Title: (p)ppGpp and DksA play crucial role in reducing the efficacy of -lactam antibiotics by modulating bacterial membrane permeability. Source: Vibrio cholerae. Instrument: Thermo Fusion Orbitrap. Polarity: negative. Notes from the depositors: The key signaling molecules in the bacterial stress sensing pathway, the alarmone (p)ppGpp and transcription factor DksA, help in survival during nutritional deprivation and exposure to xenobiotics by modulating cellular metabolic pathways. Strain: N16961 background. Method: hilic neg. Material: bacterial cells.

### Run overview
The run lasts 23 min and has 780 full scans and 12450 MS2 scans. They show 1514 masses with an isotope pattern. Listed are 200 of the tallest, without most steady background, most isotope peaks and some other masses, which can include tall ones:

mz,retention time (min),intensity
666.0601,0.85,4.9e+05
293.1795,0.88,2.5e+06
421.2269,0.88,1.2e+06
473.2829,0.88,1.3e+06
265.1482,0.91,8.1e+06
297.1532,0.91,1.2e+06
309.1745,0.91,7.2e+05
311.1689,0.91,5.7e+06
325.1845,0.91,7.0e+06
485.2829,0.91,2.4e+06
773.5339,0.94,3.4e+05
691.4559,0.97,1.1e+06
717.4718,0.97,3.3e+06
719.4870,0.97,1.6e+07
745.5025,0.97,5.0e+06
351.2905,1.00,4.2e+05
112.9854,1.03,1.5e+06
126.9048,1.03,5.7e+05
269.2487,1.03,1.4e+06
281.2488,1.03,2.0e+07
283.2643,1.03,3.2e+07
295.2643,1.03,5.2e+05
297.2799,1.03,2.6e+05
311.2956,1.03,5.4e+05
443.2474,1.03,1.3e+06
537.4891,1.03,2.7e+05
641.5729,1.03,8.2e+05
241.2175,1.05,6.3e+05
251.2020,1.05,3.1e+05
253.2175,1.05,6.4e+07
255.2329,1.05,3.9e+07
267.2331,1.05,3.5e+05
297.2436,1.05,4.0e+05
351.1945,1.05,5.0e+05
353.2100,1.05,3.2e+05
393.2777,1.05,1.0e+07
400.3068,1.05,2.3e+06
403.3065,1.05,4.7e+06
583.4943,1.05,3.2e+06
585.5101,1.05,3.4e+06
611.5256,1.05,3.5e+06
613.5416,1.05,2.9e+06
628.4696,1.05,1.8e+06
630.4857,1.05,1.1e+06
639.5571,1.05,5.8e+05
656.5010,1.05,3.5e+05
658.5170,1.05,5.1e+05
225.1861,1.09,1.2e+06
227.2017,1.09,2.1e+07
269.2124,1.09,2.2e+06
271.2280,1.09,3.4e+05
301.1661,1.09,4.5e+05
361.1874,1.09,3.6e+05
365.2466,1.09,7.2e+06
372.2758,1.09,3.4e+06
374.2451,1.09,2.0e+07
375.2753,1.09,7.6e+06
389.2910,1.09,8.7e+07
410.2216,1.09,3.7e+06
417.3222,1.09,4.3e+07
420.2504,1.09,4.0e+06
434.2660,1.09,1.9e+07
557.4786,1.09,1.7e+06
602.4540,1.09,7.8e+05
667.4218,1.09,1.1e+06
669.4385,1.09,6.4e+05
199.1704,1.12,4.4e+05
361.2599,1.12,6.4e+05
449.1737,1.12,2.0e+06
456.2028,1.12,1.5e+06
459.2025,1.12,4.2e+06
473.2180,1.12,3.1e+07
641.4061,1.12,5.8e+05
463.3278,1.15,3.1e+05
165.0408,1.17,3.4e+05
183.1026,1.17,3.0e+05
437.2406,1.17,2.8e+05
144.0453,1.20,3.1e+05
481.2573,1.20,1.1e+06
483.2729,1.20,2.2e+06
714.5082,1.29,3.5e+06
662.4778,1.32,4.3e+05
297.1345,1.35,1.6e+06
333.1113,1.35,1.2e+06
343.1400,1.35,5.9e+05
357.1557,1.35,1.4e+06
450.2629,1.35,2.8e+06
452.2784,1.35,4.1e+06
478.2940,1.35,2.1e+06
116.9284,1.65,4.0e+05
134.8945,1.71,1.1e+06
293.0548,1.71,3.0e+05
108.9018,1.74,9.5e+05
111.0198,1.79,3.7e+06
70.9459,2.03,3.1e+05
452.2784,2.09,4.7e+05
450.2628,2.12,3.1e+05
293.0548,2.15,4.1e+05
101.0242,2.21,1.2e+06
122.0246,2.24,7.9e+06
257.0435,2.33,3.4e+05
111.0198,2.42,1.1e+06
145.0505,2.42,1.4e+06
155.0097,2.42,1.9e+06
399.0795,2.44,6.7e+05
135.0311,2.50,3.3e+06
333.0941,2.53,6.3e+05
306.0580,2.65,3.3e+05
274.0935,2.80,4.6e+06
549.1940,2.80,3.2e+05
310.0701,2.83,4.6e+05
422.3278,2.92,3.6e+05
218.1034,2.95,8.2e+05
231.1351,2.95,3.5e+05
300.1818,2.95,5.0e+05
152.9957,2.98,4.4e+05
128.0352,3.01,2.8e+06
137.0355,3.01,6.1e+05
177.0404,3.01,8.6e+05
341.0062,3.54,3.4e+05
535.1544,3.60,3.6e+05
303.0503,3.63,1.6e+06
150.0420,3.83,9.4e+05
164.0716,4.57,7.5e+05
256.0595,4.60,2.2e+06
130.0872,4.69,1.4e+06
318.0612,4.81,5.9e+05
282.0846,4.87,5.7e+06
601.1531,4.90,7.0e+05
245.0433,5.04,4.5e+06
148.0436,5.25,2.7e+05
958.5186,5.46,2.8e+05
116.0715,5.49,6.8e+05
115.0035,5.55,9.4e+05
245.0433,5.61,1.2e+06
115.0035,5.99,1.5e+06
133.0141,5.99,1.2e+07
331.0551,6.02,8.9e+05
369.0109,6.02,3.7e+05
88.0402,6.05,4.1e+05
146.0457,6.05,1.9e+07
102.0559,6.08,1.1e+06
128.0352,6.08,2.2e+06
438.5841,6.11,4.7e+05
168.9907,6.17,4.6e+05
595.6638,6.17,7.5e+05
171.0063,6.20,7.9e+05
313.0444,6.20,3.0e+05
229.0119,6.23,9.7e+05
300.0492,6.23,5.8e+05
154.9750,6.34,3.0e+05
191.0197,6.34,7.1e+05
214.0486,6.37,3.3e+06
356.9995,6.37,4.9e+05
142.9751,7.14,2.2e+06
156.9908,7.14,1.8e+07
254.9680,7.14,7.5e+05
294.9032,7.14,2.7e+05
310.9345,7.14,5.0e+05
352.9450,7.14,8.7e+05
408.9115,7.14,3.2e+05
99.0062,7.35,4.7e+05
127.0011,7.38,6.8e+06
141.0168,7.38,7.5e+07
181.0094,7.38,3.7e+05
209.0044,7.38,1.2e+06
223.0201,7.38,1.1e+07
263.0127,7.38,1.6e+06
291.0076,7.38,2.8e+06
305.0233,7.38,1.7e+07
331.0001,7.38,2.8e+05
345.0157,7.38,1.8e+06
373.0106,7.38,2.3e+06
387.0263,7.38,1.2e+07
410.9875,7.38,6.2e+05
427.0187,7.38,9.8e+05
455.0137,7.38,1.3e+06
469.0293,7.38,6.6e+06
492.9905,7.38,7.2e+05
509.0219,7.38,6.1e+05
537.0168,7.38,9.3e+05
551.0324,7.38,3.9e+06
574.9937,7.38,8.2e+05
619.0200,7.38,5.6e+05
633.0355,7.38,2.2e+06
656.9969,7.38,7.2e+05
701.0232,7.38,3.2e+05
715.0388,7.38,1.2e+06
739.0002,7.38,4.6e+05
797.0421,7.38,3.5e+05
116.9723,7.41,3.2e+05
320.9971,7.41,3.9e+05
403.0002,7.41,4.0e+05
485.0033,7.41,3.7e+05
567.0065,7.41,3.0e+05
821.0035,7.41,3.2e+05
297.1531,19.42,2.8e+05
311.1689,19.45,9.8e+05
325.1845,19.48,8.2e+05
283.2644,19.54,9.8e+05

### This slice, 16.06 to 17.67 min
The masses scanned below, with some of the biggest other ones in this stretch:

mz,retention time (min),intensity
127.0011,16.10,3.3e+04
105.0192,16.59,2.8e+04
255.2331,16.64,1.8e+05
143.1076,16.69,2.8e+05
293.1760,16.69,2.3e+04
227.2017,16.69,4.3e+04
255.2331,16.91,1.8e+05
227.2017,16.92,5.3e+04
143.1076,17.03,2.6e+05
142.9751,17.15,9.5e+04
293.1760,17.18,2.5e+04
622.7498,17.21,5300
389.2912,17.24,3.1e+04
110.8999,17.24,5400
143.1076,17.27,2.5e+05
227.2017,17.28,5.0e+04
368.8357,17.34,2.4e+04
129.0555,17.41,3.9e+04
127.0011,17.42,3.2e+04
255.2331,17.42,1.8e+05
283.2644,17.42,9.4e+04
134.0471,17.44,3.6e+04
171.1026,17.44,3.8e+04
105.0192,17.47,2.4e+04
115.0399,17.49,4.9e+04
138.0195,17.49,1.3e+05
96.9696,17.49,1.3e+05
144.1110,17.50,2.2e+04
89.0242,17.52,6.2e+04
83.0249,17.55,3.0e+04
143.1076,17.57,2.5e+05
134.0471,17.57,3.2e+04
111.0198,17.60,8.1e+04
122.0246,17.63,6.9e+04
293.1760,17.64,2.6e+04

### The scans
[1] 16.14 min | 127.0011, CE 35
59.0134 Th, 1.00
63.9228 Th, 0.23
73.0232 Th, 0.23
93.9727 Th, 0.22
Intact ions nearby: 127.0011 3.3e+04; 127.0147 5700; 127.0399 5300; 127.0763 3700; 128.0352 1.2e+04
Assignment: Composition C3H4NaO4-; not identified further. This ion alone may not settle the call.
Annotated peaks:
m/z 59.0134 C2H3O2- (CHNaO2 lost)

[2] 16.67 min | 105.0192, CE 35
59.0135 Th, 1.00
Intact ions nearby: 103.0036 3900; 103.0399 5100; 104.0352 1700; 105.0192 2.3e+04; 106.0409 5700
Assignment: Composition C3H5O4-; not identified further.
Annotated peaks:
m/z 59.0135 C2H3O2- (CH2O2 lost)

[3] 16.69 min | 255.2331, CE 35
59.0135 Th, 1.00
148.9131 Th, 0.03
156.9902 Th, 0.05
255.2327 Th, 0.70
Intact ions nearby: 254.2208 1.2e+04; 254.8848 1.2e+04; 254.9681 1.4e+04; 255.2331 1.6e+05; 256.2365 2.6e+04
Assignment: Composition C16H31O2-; not identified further.
Annotated peaks:
m/z 255.2327 precursor
m/z 59.0135 C2H3O2-
Structure candidates for C16H32O2 [M-H]-, most likely first:
tetradecan-2-yl acetate, CCCCCCCCCCCCC(C)OC(C)=O 0.09
Tetradecyl acetate, CCCCCCCCCCCCCCOC(C)=O 0.07
tetradecan-7-yl acetate, CCCCCCCC(CCCCCC)OC(C)=O 0.05
tetradecan-6-yl acetate, CCCCCCCCC(CCCCC)OC(C)=O 0.05
something else 0.74

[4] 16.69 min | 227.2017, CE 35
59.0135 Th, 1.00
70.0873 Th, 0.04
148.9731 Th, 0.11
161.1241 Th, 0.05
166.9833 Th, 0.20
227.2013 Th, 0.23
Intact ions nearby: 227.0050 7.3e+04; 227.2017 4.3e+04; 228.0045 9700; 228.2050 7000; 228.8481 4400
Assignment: Ion C14H27O2-, likely [M-H]- of C14H28O2; structure open. Class: Fatty Acyls.
Annotated peaks:
m/z 227.2013 precursor
m/z 59.0135 C2H3O2-
Structure candidates for C14H28O2 [M-H]-, most likely first:
Dodecyl acetate, CCCCCCCCCCCCOC(C)=O 0.11
Myristic acid, CCCCCCCCCCCCCC(=O)O 0.10
something else 0.79

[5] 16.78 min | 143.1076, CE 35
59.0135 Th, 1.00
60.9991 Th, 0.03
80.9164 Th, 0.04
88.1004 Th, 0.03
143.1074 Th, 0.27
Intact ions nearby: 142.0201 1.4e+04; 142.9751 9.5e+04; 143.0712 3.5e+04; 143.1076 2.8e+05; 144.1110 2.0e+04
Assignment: Composition C8H15O2-; not identified further.
Annotated peaks:
m/z 143.1074 precursor
m/z 59.0135 C2H3O2- (C6H12 lost)

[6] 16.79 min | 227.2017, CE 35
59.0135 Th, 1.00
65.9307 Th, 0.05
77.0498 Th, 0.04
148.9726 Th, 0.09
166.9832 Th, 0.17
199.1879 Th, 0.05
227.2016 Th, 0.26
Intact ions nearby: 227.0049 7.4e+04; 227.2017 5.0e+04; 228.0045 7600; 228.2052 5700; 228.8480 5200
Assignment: Ion C14H27O2-, likely [M-H]- of C14H28O2; structure open.
Annotated peaks:
m/z 227.2016 precursor
m/z 59.0135 C2H3O2-
Structure candidates for C14H28O2 [M-H]-, most likely first:
Dodecyl acetate, CCCCCCCCCCCCOC(C)=O 0.11
Myristic acid, CCCCCCCCCCCCCC(=O)O 0.10
something else 0.79

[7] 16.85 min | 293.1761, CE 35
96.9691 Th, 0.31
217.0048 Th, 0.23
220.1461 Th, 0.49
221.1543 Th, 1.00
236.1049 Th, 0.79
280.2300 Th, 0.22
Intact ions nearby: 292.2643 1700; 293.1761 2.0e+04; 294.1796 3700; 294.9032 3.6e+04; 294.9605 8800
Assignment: Composition C17H25O4-; not identified further.
Annotated peaks:
m/z 236.1049 C13H16O4-•
m/z 221.1543 C14H21O2- (C3H4O2 lost)
m/z 220.1461 C14H20O2-•

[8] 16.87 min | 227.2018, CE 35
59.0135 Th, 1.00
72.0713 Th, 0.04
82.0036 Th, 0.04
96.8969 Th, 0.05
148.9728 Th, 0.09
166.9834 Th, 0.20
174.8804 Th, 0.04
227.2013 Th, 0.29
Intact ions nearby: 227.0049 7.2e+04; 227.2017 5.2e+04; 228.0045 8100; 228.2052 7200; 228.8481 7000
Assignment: Ion C14H27O2-, likely [M-H]- of C14H28O2; structure open. Class: Fatty Acyls.
Annotated peaks:
m/z 227.2013 precursor
m/z 59.0135 C2H3O2-
Structure candidates for C14H28O2 [M-H]-, most likely first:
Dodecyl acetate, CCCCCCCCCCCCOC(C)=O 0.11
Myristic acid, CCCCCCCCCCCCCC(=O)O 0.10
something else 0.79

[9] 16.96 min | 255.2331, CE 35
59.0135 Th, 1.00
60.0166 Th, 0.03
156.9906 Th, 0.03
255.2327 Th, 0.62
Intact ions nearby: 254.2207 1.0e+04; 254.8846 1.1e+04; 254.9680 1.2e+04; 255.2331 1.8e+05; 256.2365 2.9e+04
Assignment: Ion C16H31O2-, likely [M-H]- of C16H32O2; structure open.
Annotated peaks:
m/z 255.2327 precursor
m/z 59.0135 C2H3O2-

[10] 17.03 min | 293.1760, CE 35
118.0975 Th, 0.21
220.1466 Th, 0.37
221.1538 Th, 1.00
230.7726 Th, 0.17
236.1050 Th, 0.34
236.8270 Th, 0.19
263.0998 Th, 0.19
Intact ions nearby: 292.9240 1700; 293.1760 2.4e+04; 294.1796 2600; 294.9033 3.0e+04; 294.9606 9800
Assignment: Composition C17H25O4-; not identified further.
Annotated peaks:
m/z 236.1050 C13H16O4-•
m/z 221.1538 C14H21O2- (C3H4O2 lost)
m/z 220.1466 C14H20O2-•

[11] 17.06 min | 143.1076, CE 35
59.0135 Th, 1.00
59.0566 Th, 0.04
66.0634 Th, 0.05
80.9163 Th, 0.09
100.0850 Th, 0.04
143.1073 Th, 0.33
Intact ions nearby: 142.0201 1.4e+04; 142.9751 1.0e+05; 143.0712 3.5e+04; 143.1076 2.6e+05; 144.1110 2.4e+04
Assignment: Composition C8H15O2-; not identified further.
Annotated peaks:
m/z 143.1073 precursor
m/z 59.0135 C2H3O2- (C6H12 lost)

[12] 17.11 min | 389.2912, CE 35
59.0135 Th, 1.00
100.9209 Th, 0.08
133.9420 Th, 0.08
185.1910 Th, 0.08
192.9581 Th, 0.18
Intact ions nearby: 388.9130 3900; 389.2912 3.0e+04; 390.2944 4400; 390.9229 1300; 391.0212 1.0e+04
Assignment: Composition C21H41O6-; not identified further.
Annotated peaks:
m/z 185.1910 C12H25O-
m/z 59.0135 C2H3O2-

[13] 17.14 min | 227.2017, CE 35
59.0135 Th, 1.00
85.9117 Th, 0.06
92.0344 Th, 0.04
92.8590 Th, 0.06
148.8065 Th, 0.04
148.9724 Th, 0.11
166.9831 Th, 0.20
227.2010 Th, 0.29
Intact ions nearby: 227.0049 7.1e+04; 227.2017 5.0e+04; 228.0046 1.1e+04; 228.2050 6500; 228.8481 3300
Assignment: Ion C14H27O2-, likely [M-H]- of C14H28O2; structure open.
Annotated peaks:
m/z 227.2010 precursor
m/z 59.0135 C2H3O2-
Structure candidates for C14H28O2 [M-H]-, most likely first:
Dodecyl acetate, CCCCCCCCCCCCOC(C)=O 0.11
Myristic acid, CCCCCCCCCCCCCC(=O)O 0.10
something else 0.79

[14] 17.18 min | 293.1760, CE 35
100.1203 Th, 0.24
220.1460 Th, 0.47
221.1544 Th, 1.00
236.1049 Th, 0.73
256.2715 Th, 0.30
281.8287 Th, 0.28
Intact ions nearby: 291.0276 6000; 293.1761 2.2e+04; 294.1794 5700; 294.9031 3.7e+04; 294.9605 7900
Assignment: Composition C17H25O4-; not identified further.
Annotated peaks:
m/z 236.1049 C13H16O4-•
m/z 221.1544 C14H21O2- (C3H4O2 lost)
m/z 220.1460 C14H20O2-•

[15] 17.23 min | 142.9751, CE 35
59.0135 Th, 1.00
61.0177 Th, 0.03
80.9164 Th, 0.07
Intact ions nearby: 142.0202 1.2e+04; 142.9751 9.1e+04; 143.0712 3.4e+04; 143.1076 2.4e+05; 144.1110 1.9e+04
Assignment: Composition C2H4ClO5-; not identified further. This ion alone may not settle the call.

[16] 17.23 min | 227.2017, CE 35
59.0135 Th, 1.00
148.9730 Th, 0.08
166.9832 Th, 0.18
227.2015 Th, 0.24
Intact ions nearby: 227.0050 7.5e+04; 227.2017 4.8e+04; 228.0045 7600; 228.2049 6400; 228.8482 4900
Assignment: Ion C14H27O2-, likely [M-H]- of C14H28O2; structure open.
Annotated peaks:
m/z 227.2015 precursor
m/z 59.0135 C2H3O2-
Structure candidates for C14H28O2 [M-H]-, most likely first:
Dodecyl acetate, CCCCCCCCCCCCOC(C)=O 0.11
Myristic acid, CCCCCCCCCCCCCC(=O)O 0.10
something else 0.79

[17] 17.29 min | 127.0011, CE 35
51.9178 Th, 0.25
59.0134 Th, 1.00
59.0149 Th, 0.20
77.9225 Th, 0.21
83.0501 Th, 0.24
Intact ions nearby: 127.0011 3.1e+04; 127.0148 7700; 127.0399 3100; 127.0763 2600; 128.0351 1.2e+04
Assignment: Ion C3H4NaO4-, likely [M+Na-2H]- of C3H6O4; structure open. This ion alone may not settle the call.
Annotated peaks:
m/z 59.0134 C2H3O2- (CHNaO2 lost)

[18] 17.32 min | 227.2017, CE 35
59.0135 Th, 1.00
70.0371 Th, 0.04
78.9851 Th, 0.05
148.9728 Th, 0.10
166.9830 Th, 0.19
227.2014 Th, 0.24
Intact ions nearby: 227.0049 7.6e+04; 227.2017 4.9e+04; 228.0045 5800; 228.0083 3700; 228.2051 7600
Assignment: Ion C14H27O2-, likely [M-H]- of C14H28O2; structure open.
Annotated peaks:
m/z 227.2014 precursor
m/z 59.0135 C2H3O2-
Structure candidates for C14H28O2 [M-H]-, most likely first:
Dodecyl acetate, CCCCCCCCCCCCOC(C)=O 0.11
Myristic acid, CCCCCCCCCCCCCC(=O)O 0.10
something else 0.79

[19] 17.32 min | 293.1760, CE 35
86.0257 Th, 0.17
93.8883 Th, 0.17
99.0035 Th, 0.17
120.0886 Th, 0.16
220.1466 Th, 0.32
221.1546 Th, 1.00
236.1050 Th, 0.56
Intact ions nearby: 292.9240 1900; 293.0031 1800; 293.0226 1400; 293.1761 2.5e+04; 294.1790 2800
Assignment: Composition C17H25O4-; not identified further.
Annotated peaks:
m/z 236.1050 C13H16O4-•
m/z 221.1546 C14H21O2- (C3H4O2 lost)
m/z 220.1466 C14H20O2-•

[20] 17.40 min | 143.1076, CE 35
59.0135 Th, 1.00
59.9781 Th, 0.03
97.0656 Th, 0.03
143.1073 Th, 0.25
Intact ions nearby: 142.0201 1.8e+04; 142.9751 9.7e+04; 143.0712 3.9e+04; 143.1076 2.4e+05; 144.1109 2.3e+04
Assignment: Ion C8H15O2-, likely [M-H]- of C8H16O2; structure open.
Annotated peaks:
m/z 143.1073 precursor
m/z 59.0135 C2H3O2- (C6H12 lost)
Structure candidates for C8H16O2 [M-H]-, most likely first:
Hexyl acetate, CCCCCCOC(C)=O 0.25
something else 0.75

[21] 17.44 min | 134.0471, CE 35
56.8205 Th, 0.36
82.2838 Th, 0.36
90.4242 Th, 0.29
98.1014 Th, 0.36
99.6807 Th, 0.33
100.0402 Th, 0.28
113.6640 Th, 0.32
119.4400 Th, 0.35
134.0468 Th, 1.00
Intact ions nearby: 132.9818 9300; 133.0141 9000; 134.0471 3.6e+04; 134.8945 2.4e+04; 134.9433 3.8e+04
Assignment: Composition C5H4N5-; not identified further. This scan alone may not settle the call. Some main peaks are unassigned, so the spectrum may be mixed.

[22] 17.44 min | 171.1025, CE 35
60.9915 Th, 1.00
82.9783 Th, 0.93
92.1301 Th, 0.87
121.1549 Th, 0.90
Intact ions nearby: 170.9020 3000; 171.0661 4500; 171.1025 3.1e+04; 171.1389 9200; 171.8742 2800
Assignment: Tentative composition C9H15O3-. Some main peaks are unassigned, so the spectrum may be mixed.

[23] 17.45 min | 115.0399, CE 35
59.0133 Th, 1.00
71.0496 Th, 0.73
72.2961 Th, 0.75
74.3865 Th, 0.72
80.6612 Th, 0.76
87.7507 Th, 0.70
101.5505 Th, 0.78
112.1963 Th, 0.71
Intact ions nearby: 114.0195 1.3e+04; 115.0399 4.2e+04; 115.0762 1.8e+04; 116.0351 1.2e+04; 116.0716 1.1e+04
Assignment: Ion C5H7O3-, likely [M-H]- of C5H8O3; structure open. Some main peaks are unassigned, so the spectrum may be mixed.

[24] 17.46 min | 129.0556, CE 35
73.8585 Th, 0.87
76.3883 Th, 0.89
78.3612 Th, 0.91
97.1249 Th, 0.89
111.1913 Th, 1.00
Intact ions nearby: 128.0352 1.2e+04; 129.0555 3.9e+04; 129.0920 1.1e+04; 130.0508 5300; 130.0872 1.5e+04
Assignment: Tentative composition C6H9O3-. This scan alone may not settle the call. Some main peaks are unassigned, so the spectrum may be mixed.

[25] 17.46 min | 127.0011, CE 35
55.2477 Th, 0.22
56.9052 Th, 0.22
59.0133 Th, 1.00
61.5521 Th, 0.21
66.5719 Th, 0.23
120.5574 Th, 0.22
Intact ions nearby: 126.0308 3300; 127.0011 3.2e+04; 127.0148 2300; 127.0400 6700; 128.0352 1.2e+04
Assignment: Tentative composition C3H4NaO4-. This ion alone may not settle the call. Some main peaks are unassigned, so the spectrum may be mixed.

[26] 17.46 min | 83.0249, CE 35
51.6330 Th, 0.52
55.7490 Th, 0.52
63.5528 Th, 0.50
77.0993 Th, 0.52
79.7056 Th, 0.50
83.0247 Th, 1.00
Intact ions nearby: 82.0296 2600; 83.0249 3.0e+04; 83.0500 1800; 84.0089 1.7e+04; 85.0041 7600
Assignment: Tentative composition C3H3N2O-. This scan alone may not settle the call. Some main peaks are unassigned, so the spectrum may be mixed.

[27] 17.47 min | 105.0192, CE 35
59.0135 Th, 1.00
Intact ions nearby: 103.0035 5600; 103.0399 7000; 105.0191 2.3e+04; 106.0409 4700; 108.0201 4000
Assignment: Composition C3H5O4-; not identified further. This scan alone may not settle the call.
Annotated peaks:
m/z 59.0135 C2H3O2- (CH2O2 lost)

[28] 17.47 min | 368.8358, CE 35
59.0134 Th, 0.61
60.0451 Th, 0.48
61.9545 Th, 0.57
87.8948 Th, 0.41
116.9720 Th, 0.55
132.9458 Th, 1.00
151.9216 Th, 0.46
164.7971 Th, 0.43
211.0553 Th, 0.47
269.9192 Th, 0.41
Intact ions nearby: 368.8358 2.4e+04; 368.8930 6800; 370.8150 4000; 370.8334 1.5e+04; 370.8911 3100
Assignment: Likely inorganic or metal-containing ion.

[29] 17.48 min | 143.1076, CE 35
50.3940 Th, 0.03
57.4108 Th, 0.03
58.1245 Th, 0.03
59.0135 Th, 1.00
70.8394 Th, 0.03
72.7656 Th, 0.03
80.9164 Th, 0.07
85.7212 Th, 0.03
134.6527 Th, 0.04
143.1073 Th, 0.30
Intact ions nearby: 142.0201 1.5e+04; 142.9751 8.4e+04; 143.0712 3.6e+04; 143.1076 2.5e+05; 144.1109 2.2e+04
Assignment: Ion C8H15O2-, likely [M-H]- of C8H16O2; structure open.
Annotated peaks:
m/z 143.1073 precursor
m/z 59.0135 C2H3O2- (C6H12 lost)
Structure candidates for C8H16O2 [M-H]-, most likely first:
octanoate, CCCCCCCC(=O)O 0.27
Hexyl acetate, CCCCCCOC(C)=O 0.06
something else 0.67

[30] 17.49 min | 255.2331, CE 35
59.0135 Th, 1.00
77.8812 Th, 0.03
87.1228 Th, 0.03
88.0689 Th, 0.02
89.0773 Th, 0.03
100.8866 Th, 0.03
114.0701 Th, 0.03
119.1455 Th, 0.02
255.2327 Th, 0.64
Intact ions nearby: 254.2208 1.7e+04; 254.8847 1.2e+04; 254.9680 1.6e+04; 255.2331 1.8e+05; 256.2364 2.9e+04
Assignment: Composition C16H31O2-; not identified further.
Annotated peaks:
m/z 255.2327 precursor
m/z 59.0135 C2H3O2-
Structure candidates for C16H32O2 [M-H]-, most likely first:
Tetradecyl acetate, CCCCCCCCCCCCCCOC(C)=O 0.13
tetradecan-2-yl acetate, CCCCCCCCCCCCC(C)OC(C)=O 0.03
something else 0.84

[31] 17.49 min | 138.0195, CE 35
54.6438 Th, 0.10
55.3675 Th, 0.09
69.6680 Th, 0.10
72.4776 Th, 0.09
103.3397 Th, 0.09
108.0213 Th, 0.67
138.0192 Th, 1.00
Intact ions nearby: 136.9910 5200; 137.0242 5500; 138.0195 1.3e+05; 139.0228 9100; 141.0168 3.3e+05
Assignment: Composition C6H4NO3-; not identified further. This scan alone may not settle the call.

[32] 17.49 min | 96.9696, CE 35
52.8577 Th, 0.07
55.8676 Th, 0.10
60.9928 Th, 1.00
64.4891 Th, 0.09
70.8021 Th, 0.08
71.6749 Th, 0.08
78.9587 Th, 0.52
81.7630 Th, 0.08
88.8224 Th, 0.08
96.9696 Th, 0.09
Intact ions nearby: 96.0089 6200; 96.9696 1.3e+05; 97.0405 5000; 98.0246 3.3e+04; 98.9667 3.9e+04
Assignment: Ion CH2ClO3-, likely [M-H]- of CH3ClO3; structure open. This scan alone may not settle the call.
Annotated peaks:
m/z 96.9696 precursor
m/z 78.9587 CClO2- (H2O lost)
m/z 60.9928 CHO3- (HCl lost)
Structure candidates, most likely first:
chloromethanetriol, OC(O)(O)Cl as [M-H]- 0.28
Carbonic acid, O=C(O)O as [M+Cl]- 0.09
something else 0.63

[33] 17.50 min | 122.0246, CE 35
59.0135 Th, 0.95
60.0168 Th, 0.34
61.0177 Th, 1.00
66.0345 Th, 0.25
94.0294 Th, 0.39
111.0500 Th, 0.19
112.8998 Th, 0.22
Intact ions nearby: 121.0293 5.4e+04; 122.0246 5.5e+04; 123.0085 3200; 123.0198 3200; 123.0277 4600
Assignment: Tentative composition C6H4NO2-.

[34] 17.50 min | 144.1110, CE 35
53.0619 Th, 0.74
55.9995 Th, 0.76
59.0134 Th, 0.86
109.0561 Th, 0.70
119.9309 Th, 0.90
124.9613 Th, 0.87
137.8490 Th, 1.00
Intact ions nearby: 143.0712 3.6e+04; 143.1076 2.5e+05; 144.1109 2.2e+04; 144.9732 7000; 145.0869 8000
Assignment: Tentative composition C8H15O2-. The selected precursor is its M+1 isotope peak.

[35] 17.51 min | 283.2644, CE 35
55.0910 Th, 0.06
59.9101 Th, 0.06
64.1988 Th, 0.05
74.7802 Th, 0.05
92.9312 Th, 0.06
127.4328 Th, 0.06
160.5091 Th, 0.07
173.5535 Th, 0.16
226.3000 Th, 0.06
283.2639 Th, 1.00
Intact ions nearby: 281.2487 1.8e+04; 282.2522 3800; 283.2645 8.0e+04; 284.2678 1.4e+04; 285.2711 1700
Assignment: Composition C18H35O2-; not identified further. This scan alone may not settle the call.

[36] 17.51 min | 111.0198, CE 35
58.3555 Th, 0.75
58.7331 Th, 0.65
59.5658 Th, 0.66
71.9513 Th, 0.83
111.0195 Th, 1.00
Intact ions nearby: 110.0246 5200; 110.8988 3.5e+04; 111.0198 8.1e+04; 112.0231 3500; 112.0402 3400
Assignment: Tentative composition C4H3N2O2-. This scan alone may not settle the call. Some main peaks are unassigned, so the spectrum may be mixed.

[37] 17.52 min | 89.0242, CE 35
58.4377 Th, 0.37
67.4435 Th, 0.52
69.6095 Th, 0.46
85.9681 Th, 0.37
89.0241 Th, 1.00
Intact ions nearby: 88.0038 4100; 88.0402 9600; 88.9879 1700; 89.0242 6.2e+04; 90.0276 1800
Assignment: Tentative composition C3H5O3-. Possibly formed in the source. Some main peaks are unassigned, so the spectrum may be mixed.

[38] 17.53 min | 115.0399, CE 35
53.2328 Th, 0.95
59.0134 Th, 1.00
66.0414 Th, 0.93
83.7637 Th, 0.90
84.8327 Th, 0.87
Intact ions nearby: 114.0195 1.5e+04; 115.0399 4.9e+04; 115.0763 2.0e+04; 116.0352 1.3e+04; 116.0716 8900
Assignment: Composition C5H7O3-; not identified further. This scan alone may not settle the call. Some main peaks are unassigned, so the spectrum may be mixed.

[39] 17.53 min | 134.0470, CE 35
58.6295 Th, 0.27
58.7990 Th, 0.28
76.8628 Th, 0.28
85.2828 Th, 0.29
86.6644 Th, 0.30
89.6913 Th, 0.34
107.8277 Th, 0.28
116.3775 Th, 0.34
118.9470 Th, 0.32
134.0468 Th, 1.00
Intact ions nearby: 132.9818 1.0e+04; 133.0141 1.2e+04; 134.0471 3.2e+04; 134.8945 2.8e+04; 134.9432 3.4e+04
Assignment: Composition C5H4N5-; not identified further. This scan alone may not settle the call. Some main peaks are unassigned, so the spectrum may be mixed.

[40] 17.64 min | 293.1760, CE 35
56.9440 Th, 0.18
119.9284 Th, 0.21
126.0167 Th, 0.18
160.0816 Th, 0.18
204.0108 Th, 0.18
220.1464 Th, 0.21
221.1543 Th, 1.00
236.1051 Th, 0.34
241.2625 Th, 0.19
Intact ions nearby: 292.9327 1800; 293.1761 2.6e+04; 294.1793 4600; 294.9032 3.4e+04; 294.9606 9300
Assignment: Composition C17H25O4-; not identified further.
Annotated peaks:
m/z 236.1051 C13H16O4-•
m/z 221.1543 C14H21O2- (C3H4O2 lost)
m/z 220.1464 C14H20O2-•

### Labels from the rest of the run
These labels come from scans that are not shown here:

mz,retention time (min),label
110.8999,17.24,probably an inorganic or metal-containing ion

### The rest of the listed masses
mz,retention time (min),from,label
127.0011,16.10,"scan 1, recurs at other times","probably C3H4NaO4- (perhaps background, or a peak's tail)"
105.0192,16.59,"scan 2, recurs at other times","C3H5O4- (perhaps background, or a peak's tail)"
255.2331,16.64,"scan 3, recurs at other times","C16H31O2- (perhaps background, or a peak's tail)"
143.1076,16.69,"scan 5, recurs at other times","C8H15O2- (perhaps background, or a peak's tail)"
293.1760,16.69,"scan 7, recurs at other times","C17H25O4- (perhaps background, or a peak's tail)"
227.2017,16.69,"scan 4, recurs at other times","probably C14H28O2 [M-H]- (perhaps background, or a peak's tail)"
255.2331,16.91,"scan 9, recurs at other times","probably C16H32O2 [M-H]- (perhaps background, or a peak's tail)"
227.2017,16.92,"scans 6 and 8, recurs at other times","probably C14H28O2 [M-H]- (perhaps background, or a peak's tail)"
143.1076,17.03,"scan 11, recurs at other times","C8H15O2- (perhaps background, or a peak's tail)"
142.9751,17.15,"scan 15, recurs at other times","probably C2H4ClO5- (perhaps background, or a peak's tail)"
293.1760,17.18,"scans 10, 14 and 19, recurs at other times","C17H25O4- (perhaps background, or a peak's tail)"
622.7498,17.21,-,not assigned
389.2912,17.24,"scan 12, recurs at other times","C21H41O6- (perhaps background, or a peak's tail)"
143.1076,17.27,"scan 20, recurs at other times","probably C8H16O2 [M-H]- (perhaps background, or a peak's tail)"
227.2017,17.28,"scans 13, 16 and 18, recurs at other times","probably C14H28O2 [M-H]- (perhaps background, or a peak's tail)"
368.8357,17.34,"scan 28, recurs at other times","probably an inorganic or metal-containing ion (perhaps background, or a peak's tail)"
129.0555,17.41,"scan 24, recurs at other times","tentatively C6H9O3- (the spectrum may be mixed) (perhaps background, or a peak's tail)"
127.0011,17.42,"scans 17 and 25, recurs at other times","probably C3H6O4 [M+Na-2H]- (perhaps background, or a peak's tail)"
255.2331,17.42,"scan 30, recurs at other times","C16H31O2- (perhaps background, or a peak's tail)"
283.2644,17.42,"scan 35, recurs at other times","probably C18H35O2- (perhaps background, or a peak's tail)"
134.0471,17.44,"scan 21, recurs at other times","probably C5H4N5- (the spectrum may be mixed) (perhaps background, or a peak's tail)"
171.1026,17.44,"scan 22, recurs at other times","tentatively C9H15O3- (the spectrum may be mixed) (perhaps background, or a peak's tail)"
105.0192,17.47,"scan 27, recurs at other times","probably C3H5O4- (perhaps background, or a peak's tail)"
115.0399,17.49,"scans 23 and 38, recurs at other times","probably C5H8O3 [M-H]- (the spectrum may be mixed) (perhaps background, or a peak's tail)"
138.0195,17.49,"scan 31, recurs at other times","probably C6H4NO3- (perhaps background, or a peak's tail)"
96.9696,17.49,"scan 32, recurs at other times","probably CH3ClO3 [M-H]- (perhaps background, or a peak's tail)"
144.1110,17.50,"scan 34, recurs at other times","perhaps an isotope peak of C8H15O2- (perhaps background, or a peak's tail)"
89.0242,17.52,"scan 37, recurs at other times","tentatively C3H5O3- (the spectrum may be mixed) (perhaps background, or a peak's tail)"
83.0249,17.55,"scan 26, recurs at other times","tentatively C3H3N2O- (the spectrum may be mixed) (perhaps background, or a peak's tail)"
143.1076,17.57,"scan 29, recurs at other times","probably C8H16O2 [M-H]- (perhaps background, or a peak's tail)"
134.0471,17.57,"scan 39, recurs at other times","probably C5H4N5- (the spectrum may be mixed) (perhaps background, or a peak's tail)"
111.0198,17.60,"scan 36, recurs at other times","tentatively C4H3N2O2- (the spectrum may be mixed) (perhaps background, or a peak's tail)"
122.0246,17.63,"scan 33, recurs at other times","tentatively C6H4NO2- (perhaps background, or a peak's tail)"
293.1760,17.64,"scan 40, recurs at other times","C17H25O4- (perhaps background, or a peak's tail)"